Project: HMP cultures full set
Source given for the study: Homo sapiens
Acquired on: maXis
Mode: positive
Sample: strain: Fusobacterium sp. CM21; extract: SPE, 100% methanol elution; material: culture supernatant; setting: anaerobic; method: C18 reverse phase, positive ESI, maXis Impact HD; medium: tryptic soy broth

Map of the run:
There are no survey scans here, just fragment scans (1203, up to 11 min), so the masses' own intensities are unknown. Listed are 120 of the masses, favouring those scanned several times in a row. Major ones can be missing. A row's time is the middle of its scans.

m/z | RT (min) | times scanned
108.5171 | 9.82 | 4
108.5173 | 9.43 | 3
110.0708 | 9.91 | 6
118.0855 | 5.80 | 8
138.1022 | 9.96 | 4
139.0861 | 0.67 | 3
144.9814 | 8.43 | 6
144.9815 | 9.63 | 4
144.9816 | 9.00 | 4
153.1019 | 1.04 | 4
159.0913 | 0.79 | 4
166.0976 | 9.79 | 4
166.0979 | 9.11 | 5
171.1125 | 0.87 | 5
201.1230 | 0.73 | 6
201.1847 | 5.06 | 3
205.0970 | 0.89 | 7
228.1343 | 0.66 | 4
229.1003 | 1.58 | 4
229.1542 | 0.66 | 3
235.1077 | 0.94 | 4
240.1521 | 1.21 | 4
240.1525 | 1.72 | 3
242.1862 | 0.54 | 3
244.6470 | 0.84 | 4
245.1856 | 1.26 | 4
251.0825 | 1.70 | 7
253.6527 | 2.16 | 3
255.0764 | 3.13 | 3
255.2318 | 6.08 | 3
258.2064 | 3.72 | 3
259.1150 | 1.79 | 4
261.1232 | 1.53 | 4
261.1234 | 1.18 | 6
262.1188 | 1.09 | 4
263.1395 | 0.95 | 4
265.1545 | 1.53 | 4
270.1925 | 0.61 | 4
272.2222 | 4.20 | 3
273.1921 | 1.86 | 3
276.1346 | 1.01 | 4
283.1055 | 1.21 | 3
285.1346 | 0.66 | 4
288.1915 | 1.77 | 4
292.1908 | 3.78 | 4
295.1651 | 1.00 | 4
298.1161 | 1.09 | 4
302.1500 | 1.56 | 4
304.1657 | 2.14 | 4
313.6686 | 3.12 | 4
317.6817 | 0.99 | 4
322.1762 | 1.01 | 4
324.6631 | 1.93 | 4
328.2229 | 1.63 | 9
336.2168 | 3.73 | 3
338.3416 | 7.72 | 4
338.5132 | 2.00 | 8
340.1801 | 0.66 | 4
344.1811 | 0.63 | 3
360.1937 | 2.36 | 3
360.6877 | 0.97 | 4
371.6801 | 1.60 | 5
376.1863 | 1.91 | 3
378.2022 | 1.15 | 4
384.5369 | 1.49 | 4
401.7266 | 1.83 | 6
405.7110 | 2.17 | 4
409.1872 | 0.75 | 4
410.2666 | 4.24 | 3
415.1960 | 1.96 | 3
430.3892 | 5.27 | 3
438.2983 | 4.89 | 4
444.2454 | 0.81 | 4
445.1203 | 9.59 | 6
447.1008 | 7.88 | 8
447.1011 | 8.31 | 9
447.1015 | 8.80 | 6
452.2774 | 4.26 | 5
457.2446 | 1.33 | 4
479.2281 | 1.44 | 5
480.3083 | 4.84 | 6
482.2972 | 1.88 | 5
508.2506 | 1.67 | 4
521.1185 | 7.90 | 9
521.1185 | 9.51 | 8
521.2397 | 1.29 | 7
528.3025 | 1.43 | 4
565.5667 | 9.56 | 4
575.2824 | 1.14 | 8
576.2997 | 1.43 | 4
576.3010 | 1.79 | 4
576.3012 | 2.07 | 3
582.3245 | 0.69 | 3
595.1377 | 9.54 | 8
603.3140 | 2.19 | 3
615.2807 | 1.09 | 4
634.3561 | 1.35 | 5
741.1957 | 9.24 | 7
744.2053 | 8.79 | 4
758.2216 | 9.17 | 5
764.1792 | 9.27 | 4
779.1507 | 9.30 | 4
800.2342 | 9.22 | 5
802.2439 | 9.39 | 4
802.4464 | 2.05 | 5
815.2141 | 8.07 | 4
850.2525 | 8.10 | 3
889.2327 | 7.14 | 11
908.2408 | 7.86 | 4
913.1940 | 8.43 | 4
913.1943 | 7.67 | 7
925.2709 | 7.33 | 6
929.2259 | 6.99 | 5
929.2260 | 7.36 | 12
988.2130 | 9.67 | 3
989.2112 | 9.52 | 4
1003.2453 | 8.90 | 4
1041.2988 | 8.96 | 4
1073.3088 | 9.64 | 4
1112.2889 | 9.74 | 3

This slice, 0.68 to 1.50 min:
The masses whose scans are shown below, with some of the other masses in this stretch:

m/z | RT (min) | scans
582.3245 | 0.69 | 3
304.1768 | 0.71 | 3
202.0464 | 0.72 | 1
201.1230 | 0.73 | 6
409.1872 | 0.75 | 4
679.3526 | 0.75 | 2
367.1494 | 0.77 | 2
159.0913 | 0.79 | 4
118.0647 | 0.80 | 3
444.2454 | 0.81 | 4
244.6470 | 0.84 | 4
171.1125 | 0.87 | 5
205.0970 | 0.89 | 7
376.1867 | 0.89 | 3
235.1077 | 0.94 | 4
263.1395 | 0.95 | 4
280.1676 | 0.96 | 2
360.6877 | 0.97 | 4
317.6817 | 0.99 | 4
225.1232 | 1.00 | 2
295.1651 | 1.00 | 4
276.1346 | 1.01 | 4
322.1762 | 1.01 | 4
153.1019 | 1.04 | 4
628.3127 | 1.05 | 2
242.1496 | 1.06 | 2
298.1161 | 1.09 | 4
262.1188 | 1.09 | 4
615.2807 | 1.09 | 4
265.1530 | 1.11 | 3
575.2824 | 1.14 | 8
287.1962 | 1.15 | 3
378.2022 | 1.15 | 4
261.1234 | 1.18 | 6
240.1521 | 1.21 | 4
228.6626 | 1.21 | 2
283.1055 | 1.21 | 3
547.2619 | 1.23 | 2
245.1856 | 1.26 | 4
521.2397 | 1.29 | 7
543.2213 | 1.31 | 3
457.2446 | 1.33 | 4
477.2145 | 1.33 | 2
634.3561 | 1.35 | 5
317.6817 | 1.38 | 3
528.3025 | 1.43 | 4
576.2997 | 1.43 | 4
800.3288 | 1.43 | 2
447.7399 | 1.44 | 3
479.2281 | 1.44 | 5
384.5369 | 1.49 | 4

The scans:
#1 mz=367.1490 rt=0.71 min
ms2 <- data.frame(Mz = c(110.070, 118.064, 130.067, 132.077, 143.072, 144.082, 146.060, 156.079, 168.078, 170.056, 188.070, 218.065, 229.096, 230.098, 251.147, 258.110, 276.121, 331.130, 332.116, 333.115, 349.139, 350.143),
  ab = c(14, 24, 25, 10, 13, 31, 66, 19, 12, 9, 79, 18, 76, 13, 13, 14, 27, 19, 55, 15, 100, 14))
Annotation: [M+H]+ of C17H22N2O7; probably 1-beta-D-Glucopyranosyl-L-tryptophan, NC(Cc1cn(C2OC(CO)C(O)C(O)C2O)c2ccccc12)C(=O)O or a near isomer. Confidence 0.83.
Annotated peaks:
  118.064 C8H8N+
  143.072 C10H9N+•
  144.082 C10H10N+
  146.060 C9H8NO+
  156.079 C11H10N+
  168.078 C9H12O3+•
  188.070 C11H10NO2+
  218.065 C8H12NO6+
  229.096 C13H13N2O2+
  258.110 C15H16NO3+
  276.121 C15H18NO4+
  331.130 C17H19N2O5+
  349.139 C17H21N2O6+

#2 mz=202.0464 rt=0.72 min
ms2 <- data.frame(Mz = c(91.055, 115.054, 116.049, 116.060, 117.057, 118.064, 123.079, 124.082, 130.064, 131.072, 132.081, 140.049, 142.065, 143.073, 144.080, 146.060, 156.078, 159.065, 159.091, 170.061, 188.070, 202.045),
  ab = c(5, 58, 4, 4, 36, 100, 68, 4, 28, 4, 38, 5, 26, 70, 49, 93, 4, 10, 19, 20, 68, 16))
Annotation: Fragments with one fitting formula: 130.064 C9H8N+. No formula scored well. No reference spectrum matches.

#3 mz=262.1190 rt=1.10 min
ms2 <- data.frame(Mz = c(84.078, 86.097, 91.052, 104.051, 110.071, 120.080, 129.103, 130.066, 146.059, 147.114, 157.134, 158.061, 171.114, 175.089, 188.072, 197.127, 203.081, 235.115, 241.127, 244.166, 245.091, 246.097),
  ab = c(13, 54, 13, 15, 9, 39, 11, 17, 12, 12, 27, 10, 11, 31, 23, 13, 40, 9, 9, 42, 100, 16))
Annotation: Likely formula C13H15N3O3 ([M+H]+, ion C13H16N3O3+). This scan alone may not settle the call. Confidence 0.83.
Structure candidates for C13H15N3O3 [M+H]+, most likely first:
  0.26 Glycyl-tryptophan, NCC(=O)NC(Cc1c[nH]c2ccccc12)C(=O)O
  0.24 Trp-gly, NC(Cc1c[nH]c2ccccc12)C(=O)NCC(=O)O
  0.50 none of these
Annotated peaks:
  86.097 C5H12N+
  110.071 C5H8N3+
  120.080 C8H10N+
  130.066 C9H8N+
  146.059 C9H8NO+
  203.081 C11H11N2O2+
  245.091 C13H13N2O3+

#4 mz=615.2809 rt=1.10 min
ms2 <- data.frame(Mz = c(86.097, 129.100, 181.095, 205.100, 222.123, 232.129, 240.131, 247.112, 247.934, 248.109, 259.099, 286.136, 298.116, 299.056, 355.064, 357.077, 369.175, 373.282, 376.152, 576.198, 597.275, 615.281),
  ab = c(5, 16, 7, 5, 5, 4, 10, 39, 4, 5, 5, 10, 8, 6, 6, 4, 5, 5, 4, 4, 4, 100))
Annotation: Likely formula C26H42N6O9S ([M+H]+, ion C26H43N6O9S+). This scan alone may not settle the call. Confidence 0.72.
Annotated peaks:
  222.123 C11H16N3O2+
  232.129 C9H18N3O4+
  240.131 C6H18N5O5+
  248.109 C14H18NOS+
  615.281 precursor

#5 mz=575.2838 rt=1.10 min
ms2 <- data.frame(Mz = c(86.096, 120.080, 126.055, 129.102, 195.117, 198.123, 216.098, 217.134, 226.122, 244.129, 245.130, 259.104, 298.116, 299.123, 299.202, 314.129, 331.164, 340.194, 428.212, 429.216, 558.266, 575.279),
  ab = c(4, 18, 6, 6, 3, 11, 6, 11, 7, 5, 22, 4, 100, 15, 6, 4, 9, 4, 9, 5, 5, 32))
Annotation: [M+H]+ of C27H38N6O8; a weak lead is NC(=O)CCC(NC(=O)C1CCCN1C(=O)C1CCCN1C(=O)C(N)Cc1ccccc1)C(=O)NC(CO)C(=O)O or something close to it. Confidence 0.66. Likely class: Polypeptides. This scan alone may not settle the call.
Annotated peaks:
  120.080 C8H10N+
  126.055 C6H8NO2+
  129.102 C6H13N2O+
  198.123 C9H16N3O2+
  216.098 C8H14N3O4+
  217.134 C13H17N2O+
  226.122 C15H16NO+
  244.129 C10H18N3O4+
  331.164 C18H23N2O4+
  428.212 C18H30N5O7+
  575.279 precursor

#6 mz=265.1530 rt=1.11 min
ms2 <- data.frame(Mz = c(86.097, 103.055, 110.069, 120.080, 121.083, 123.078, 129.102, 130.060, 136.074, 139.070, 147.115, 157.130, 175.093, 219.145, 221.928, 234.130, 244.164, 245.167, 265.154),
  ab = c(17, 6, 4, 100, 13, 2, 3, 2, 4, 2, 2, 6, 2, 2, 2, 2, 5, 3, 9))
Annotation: Likely formula C14H20N2O3 ([M+H]+, ion C14H21N2O3+). This scan alone may not settle the call. Confidence 0.79.
Annotated peaks:
  86.097 C5H12N+
  103.055 C8H7+
  120.080 C8H10N+
  265.154 precursor

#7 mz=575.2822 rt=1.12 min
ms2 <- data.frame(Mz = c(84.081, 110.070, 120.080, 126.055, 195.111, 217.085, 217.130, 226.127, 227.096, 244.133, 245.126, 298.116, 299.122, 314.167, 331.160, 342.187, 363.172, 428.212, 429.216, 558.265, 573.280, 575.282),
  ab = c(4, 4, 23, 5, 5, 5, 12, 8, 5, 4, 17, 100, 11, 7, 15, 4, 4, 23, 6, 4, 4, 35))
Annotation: [M+H]+ of C27H38N6O8; a weak lead is NC(=O)CCC(NC(=O)C1CCCN1C(=O)C1CCCN1C(=O)C(N)Cc1ccccc1)C(=O)NC(CO)C(=O)O or something close to it. Confidence 0.67. Likely class: Polypeptides. This scan alone may not settle the call.
Annotated peaks:
  84.081 C5H10N+
  120.080 C8H10N+
  126.055 C6H8NO2+
  217.085 C13H13O3+
  226.127 C8H20NO6+
  244.133 C15H18NO2+
  331.160 C13H23N4O6+
  428.212 C18H30N5O7+

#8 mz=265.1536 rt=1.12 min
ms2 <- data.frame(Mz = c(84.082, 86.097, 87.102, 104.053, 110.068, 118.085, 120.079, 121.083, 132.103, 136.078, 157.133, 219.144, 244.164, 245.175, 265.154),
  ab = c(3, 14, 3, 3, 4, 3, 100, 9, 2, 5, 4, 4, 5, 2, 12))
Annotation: Likely formula C14H20N2O3 ([M+H]+, ion C14H21N2O3+). This scan alone may not settle the call. Confidence 0.82.
Structure candidates for C14H20N2O3 [M+H]+, most likely first:
  0.15 Phenylalanylvaline, CC(C)C(NC(=O)C(N)Cc1ccccc1)C(=O)O
  0.85 none of these
Annotated peaks:
  86.097 C5H12N+
  120.079 C8H10N+
  157.133 C8H17N2O+
  265.154 precursor

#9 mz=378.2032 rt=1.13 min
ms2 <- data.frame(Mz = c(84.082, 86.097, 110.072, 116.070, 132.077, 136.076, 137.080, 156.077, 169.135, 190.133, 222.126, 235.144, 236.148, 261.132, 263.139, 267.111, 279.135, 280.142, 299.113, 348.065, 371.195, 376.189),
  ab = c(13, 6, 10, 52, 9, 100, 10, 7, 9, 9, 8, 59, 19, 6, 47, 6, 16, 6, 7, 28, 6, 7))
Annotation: Ion formula probably C19H28N3O5+. Confidence 0.56.
Structure candidates for C19H27N3O5 [M+H]+, most likely first:
  0.32 Val-Tyr-Pro, CC(C)C(N)C(=O)NC(Cc1ccc(O)cc1)C(=O)N1CCCC1C(=O)O
  0.12 Tyr-Val-Pro, CC(C)C(NC(=O)C(N)Cc1ccc(O)cc1)C(=O)N1CCCC1C(=O)O
  0.56 none of these
Annotated peaks:
  86.097 C5H12N+
  116.070 C5H10NO2+
  132.077 C4H10N3O2+
  136.076 C8H10NO+
  156.077 C6H10N3O2+
  190.133 C11H16N3+
  222.126 C16H16N+
  235.144 C13H19N2O2+
  263.139 C14H19N2O3+
  267.111 C16H15N2O2+
  279.135 C14H19N2O4+
  280.142 C17H18N3O+

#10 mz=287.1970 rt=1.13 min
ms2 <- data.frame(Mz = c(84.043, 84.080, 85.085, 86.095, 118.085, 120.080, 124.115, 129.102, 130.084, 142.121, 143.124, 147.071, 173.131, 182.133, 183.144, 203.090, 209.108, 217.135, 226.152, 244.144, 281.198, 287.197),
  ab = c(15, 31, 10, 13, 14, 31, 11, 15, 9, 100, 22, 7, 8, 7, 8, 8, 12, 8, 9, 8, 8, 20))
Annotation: Likely formula C14H26N2O4 ([M+H]+, ion C14H27N2O4+). This scan alone may not settle the call. Confidence 0.74.
Annotated peaks:
  84.043 C4H6NO+
  84.080 C5H10N+
  120.080 C8H10N+
  129.102 C6H13N2O+
  142.121 C8H16NO+
  173.131 C13H17+
  287.197 precursor

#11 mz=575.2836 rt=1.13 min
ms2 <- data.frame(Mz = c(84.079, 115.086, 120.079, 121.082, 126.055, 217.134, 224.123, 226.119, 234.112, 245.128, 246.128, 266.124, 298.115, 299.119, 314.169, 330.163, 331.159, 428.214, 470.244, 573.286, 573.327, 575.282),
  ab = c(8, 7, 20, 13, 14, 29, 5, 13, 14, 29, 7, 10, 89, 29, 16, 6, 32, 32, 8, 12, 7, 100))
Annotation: [M+H]+ of C27H38N6O8; a weak lead is NC(=O)CCC(NC(=O)C1CCCN1C(=O)C1CCCN1C(=O)C(N)Cc1ccccc1)C(=O)NC(CO)C(=O)O or something close to it. Confidence 0.66. Likely class: Polypeptides. This scan alone may not settle the call.
Annotated peaks:
  84.079 C5H10N+
  115.086 C5H11N2O+
  120.079 C8H10N+
  126.055 C6H8NO2+
  217.134 C13H17N2O+
  224.123 C7H18N3O5+
  234.112 C13H16NO3+
  245.128 C14H17N2O2+
  246.128 C18H16N+
  314.169 C14H24N3O5+
  575.282 precursor

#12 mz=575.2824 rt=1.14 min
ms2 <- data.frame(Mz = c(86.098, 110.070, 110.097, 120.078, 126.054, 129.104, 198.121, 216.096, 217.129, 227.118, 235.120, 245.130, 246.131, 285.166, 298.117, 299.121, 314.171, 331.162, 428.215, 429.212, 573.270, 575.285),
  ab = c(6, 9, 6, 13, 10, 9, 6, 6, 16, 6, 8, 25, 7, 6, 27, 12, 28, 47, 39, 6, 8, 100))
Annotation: [M+H]+ of C27H38N6O8; a weak lead is NC(=O)CCC(NC(=O)C1CCCN1C(=O)C1CCCN1C(=O)C(N)Cc1ccccc1)C(=O)NC(CO)C(=O)O or something close to it. Confidence 0.65. Likely class: Polypeptides. This scan alone may not settle the call.
Annotated peaks:
  110.070 C5H8N3+
  110.097 C7H12N+
  126.054 C6H8NO2+
  198.121 C7H14N6O+•
  216.096 C8H14N3O4+
  217.129 C8H17N4O3+
  227.118 C14H15N2O+
  245.130 C19H17+
  314.171 C14H24N3O5+
  429.212 C22H29N4O5+
  575.285 precursor

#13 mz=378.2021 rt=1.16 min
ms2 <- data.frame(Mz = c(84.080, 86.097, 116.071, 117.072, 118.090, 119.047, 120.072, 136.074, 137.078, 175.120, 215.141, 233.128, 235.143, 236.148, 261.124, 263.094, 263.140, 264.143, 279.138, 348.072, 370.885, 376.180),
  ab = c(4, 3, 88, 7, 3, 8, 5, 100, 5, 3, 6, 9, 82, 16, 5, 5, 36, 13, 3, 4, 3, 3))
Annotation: [M+H]+ of C19H27N3O5; a weak lead is Tyr-Val-Pro, CC(C)C(NC(=O)C(N)Cc1ccc(O)cc1)C(=O)N1CCCC1C(=O)O or something close to it. Confidence 0.69. Likely class: Carboxylic acids and derivatives.
Annotated peaks:
  84.080 C5H10N+
  116.071 C5H10NO2+
  136.074 C8H10NO+
  233.128 C13H17N2O2+
  235.143 C13H19N2O2+
  261.124 C14H17N2O3+
  263.140 C14H19N2O3+

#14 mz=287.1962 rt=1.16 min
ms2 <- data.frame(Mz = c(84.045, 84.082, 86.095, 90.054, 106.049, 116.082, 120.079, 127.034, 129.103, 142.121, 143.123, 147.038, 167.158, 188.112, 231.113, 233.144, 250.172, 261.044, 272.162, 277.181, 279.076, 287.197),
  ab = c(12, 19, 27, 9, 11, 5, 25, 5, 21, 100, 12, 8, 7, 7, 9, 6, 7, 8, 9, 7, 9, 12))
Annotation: Likely formula C14H26N2O4 ([M+H]+, ion C14H27N2O4+). Confidence 0.80.
Annotated peaks:
  86.095 C5H12N+
  90.054 C3H8NO2+
  106.049 C3H8NO3+
  120.079 C8H10N+
  142.121 C8H16NO+
  287.197 precursor

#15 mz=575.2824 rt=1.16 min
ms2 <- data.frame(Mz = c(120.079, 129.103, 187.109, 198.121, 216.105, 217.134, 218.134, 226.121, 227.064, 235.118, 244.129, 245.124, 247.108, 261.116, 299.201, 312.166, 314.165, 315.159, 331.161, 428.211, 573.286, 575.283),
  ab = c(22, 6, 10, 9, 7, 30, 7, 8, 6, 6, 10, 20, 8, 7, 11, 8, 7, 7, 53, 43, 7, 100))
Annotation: [M+H]+ of C27H38N6O8; a weak lead is NC(=O)CCC(NC(=O)C1CCCN1C(=O)C1CCCN1C(=O)C(N)Cc1ccccc1)C(=O)NC(CO)C(=O)O or something close to it. Confidence 0.65. Likely class: Polypeptides. This scan alone may not settle the call.
Annotated peaks:
  129.103 C6H13N2O+
  187.109 C11H13N3+•
  198.121 C7H14N6O+•
  217.134 C13H17N2O+
  244.129 C10H18N3O4+
  245.124 C9H17N4O4+
  247.108 C13H15N2O3+
  331.161 C13H23N4O6+
  428.211 C18H30N5O7+
  575.283 precursor

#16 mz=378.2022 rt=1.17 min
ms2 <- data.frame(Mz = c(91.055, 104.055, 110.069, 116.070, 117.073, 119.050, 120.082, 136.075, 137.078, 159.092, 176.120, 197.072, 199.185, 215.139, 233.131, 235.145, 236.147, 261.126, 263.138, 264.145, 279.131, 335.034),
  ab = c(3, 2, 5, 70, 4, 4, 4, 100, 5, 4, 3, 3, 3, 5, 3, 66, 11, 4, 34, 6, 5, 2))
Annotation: [M+H]+ of C19H27N3O5; a weak lead is Tyr-Val-Pro, CC(C)C(NC(=O)C(N)Cc1ccc(O)cc1)C(=O)N1CCCC1C(=O)O or something close to it. Confidence 0.70. Likely class: Carboxylic acids and derivatives.
Annotated peaks:
  116.070 C5H10NO2+
  136.075 C8H10NO+
  215.139 C10H19N2O3+
  235.145 C13H19N2O2+
  263.138 C14H19N2O3+

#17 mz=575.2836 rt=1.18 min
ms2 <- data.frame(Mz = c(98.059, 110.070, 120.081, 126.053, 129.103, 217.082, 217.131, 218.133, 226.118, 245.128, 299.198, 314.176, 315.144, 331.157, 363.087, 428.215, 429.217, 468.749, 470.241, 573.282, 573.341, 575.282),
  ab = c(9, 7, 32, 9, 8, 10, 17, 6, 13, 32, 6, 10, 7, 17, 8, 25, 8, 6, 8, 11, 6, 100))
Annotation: [M+H]+ of C27H38N6O8; a weak lead is NC(=O)CCC(NC(=O)C1CCCN1C(=O)C1CCCN1C(=O)C(N)Cc1ccccc1)C(=O)NC(CO)C(=O)O or something close to it. Confidence 0.64. Likely class: Polypeptides. This scan alone may not settle the call.
Annotated peaks:
  110.070 C5H8N3+
  120.081 C8H10N+
  129.103 C6H13N2O+
  226.118 C10H16N3O3+
  245.128 C14H17N2O2+
  331.157 C8H23N6O8+
  470.241 C24H32N5O5+
  575.282 precursor

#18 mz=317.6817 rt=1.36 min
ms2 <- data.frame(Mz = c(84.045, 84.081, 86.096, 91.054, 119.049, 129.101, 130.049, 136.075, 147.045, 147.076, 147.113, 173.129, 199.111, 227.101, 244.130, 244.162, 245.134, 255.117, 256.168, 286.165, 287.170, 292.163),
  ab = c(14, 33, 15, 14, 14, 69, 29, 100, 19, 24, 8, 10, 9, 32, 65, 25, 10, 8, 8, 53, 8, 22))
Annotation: Fragments with one fitting formula: 91.054 C7H7+, 86.096 C5H12N+, 84.081 C5H10N+, 84.045 C4H6NO+. No formula scored well. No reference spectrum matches.

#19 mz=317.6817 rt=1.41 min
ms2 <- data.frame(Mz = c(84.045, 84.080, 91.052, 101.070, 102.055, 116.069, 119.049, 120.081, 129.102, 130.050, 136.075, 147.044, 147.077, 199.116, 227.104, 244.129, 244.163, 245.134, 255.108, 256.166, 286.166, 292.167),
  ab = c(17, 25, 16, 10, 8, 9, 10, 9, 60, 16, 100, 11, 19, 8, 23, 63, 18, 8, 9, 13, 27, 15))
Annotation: Fragments with one fitting formula: 102.055 C4H8NO2+, 101.070 C4H9N2O+, 84.080 C5H10N+, 84.045 C4H6NO+. No formula scored well. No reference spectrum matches.

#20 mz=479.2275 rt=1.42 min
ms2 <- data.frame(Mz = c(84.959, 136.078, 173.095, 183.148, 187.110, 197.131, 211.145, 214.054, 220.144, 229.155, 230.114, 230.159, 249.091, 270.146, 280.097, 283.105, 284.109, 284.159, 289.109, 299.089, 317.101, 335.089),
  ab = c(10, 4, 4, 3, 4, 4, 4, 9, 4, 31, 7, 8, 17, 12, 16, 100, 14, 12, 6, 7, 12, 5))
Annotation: Likely formula C24H32N4O5 ([M+Na]+, ion C24H32N4NaO5+). Confidence 0.78. Likely class: Carboxylic acids and derivatives. Another ion of the same compound would help confirm this.
Annotated peaks:
  173.095 C12H13O+
  249.091 C17H13O2+
  280.097 C17H14NO3+
  317.101 C16H14N4NaO2+
  335.089 C18H16NaO5+

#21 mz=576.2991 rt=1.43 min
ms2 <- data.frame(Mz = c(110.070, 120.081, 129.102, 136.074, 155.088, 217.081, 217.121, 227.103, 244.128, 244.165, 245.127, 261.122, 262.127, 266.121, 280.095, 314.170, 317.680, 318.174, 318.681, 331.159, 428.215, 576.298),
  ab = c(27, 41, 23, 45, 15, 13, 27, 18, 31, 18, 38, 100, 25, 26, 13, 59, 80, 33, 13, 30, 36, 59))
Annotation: Fragments with one fitting formula: 120.081 C8H10N+. No formula scored well. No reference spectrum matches.

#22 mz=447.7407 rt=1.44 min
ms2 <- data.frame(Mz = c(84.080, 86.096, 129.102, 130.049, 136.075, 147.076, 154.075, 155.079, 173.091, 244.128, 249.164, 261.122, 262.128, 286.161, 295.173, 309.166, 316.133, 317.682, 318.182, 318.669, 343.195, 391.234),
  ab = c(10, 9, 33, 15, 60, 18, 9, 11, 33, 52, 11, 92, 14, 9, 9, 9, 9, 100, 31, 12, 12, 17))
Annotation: Fragments with one fitting formula: 86.096 C5H12N+, 84.080 C5H10N+. No formula scored well. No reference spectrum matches.

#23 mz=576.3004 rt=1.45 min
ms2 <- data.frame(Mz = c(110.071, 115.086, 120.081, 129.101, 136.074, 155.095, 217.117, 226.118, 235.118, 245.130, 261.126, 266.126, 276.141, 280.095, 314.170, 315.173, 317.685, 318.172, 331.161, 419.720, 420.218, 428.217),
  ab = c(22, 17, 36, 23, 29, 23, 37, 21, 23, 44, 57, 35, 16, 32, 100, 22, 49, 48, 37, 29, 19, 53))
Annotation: Fragments with one fitting formula: 120.081 C8H10N+, 115.086 C5H11N2O+. No formula scored well. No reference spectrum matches.

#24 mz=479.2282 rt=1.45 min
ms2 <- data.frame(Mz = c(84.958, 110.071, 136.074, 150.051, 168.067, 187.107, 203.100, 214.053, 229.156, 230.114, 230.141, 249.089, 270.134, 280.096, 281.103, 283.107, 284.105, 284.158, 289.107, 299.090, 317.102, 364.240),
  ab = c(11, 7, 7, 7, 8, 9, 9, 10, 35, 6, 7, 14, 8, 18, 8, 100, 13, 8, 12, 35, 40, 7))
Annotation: Ion formula probably C24H32N4NaO5+. Another ion of the same compound would help confirm this. Confidence 0.55.
Annotated peaks:
  110.071 C5H8N3+
  187.107 C8H15N2O3+
  203.100 C6H16N2NaO4+
  270.134 C13H20NO5+
  280.096 C17H14NO3+
  281.103 C15H13N4O2+
  284.105 C18H15NNaO+

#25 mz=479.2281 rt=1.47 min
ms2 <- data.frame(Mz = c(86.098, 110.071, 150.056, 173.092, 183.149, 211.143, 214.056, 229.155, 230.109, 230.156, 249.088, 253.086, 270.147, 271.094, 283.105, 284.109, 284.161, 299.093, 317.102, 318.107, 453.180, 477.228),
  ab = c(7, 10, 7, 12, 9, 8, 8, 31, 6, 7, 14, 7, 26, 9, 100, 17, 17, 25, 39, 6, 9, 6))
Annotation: Ion formula probably C24H32N4NaO5+. Another ion of the same compound would help confirm this. Confidence 0.63.
Annotated peaks:
  110.071 C5H8N3+
  183.149 C10H19N2O+
  211.143 C11H19N2O2+
  253.086 C16H13O3+
  299.093 C17H15O5+

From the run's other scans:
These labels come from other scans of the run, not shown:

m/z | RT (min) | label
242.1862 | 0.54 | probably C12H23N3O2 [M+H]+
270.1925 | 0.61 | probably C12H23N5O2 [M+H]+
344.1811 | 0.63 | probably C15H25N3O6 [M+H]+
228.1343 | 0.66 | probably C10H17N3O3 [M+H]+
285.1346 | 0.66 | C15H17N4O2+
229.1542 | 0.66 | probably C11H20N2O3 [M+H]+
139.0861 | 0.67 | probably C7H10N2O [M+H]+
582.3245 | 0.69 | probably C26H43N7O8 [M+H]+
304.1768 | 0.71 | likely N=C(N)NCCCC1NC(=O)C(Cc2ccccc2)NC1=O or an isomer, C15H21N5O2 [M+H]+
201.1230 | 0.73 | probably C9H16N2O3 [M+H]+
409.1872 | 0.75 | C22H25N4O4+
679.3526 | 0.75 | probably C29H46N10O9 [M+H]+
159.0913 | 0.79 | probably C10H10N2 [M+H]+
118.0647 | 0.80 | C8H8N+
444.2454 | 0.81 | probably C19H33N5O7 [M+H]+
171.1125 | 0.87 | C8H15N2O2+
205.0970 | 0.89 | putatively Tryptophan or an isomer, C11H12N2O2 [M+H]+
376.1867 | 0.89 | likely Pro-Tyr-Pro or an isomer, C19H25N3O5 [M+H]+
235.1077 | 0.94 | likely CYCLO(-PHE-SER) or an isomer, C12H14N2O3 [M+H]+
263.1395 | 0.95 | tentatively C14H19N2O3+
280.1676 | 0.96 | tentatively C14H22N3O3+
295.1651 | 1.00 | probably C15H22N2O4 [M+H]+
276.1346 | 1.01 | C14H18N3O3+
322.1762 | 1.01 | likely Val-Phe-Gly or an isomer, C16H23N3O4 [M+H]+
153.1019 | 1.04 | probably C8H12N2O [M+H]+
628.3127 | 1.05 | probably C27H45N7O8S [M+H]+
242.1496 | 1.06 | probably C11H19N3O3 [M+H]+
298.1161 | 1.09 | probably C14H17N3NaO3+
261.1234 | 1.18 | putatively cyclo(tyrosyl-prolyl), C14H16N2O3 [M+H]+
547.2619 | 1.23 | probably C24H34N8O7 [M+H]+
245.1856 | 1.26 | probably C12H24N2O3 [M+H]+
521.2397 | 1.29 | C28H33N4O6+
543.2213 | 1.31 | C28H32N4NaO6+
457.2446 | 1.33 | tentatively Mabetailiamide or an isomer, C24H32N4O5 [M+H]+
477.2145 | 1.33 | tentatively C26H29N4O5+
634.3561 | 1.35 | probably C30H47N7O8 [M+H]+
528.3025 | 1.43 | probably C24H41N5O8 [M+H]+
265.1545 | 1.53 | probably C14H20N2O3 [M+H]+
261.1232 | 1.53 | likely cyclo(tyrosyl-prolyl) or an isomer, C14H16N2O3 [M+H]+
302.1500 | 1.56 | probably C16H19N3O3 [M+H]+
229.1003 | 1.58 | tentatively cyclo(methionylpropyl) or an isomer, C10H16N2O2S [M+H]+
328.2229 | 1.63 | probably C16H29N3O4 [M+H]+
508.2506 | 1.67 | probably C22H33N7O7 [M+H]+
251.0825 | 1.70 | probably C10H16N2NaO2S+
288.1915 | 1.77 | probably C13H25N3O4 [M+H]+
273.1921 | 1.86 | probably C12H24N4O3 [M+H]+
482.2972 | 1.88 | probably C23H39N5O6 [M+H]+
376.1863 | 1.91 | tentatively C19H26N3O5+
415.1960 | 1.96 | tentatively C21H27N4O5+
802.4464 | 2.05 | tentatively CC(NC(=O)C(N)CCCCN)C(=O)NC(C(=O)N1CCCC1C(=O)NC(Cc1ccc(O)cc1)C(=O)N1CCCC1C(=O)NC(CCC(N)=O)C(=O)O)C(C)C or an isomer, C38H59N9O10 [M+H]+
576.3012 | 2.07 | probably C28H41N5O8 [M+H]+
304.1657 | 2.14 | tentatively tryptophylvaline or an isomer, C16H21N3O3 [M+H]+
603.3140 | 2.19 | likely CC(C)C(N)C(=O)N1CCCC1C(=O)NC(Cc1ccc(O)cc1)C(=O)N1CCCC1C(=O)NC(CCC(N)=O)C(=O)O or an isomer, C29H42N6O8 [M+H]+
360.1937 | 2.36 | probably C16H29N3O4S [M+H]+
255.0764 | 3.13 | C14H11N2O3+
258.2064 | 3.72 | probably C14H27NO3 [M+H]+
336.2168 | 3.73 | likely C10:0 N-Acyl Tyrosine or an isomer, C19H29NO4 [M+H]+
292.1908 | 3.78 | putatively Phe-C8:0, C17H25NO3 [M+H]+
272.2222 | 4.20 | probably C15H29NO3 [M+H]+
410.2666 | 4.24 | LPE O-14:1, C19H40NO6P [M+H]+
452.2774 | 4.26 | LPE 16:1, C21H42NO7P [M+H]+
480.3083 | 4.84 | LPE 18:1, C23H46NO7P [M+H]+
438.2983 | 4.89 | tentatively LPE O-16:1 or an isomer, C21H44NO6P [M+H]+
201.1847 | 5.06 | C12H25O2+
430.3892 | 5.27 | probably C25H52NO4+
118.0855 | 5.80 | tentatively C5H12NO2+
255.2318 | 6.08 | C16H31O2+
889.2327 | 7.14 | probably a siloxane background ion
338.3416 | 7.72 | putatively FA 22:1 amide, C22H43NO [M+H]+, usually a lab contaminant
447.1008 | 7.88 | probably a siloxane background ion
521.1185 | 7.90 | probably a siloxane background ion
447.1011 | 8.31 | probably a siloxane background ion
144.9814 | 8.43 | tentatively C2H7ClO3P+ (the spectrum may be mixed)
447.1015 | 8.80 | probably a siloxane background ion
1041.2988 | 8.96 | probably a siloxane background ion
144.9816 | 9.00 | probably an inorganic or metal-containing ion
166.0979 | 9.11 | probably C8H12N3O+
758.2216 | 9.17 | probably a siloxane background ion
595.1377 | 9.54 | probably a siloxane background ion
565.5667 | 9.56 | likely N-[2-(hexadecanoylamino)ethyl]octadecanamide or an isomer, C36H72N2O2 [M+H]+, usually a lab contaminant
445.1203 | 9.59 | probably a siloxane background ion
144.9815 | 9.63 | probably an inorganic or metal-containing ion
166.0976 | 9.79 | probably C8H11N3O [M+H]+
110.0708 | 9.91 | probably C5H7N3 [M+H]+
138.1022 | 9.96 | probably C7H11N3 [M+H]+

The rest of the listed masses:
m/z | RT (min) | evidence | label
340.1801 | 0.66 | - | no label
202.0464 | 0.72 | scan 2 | no label
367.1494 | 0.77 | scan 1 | likely 1-beta-D-Glucopyranosyl-L-tryptophan or an isomer, C17H22N2O7 [M+H]+
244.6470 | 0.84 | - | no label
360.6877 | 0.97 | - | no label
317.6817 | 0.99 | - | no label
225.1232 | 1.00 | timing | probably [M+H-NH3]+ of the molecule that gives 242.1496 (C11H19N3O3)
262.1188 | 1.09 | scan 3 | probably C13H15N3O3 [M+H]+
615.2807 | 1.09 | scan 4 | probably C26H42N6O9S [M+H]+
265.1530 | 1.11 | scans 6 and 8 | probably C14H20N2O3 [M+H]+
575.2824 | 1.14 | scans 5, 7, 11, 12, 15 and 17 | tentatively NC(=O)CCC(NC(=O)C1CCCN1C(=O)C1CCCN1C(=O)C(N)Cc1ccccc1)C(=O)NC(CO)C(=O)O or an isomer, C27H38N6O8 [M+H]+
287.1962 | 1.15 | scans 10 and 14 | probably C14H26N2O4 [M+H]+
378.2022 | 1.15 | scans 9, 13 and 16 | tentatively Tyr-Val-Pro or an isomer, C19H27N3O5 [M+H]+
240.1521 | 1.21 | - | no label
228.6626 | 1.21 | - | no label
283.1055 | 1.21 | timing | probably [M+Na]+ of the molecule that gives 261.1234 (putatively cyclo(tyrosyl-prolyl))
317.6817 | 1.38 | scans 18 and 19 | no label
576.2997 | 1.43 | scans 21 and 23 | no label
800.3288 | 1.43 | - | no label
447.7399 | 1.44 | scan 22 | no label
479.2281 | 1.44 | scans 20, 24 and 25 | probably C24H32N4O5 [M+Na]+
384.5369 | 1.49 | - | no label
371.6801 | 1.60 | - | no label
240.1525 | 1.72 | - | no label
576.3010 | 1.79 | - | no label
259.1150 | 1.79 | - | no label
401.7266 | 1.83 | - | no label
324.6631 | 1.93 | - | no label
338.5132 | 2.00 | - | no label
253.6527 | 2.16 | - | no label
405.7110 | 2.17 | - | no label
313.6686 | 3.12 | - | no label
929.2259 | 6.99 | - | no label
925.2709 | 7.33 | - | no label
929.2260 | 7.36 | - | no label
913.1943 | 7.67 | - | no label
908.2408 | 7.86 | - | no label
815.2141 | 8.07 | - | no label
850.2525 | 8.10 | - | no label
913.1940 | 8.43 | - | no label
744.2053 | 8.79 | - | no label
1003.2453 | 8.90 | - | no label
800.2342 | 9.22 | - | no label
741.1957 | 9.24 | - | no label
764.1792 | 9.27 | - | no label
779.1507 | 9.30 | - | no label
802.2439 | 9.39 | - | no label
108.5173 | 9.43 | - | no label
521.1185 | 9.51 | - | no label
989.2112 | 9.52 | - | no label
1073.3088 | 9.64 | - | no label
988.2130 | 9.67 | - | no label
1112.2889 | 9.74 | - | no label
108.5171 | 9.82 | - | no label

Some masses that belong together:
- At 1.06 min, 2 masses probably come from one molecule, C11H19N3O3: 242.1496 [M+H]+ and 225.1232 [M+H-NH3]+.
- At 1.18 min, 2 masses probably come from one molecule, putatively cyclo(tyrosyl-prolyl) (C14H16N2O3): 261.1234 [M+H]+ and 283.1055 [M+Na]+.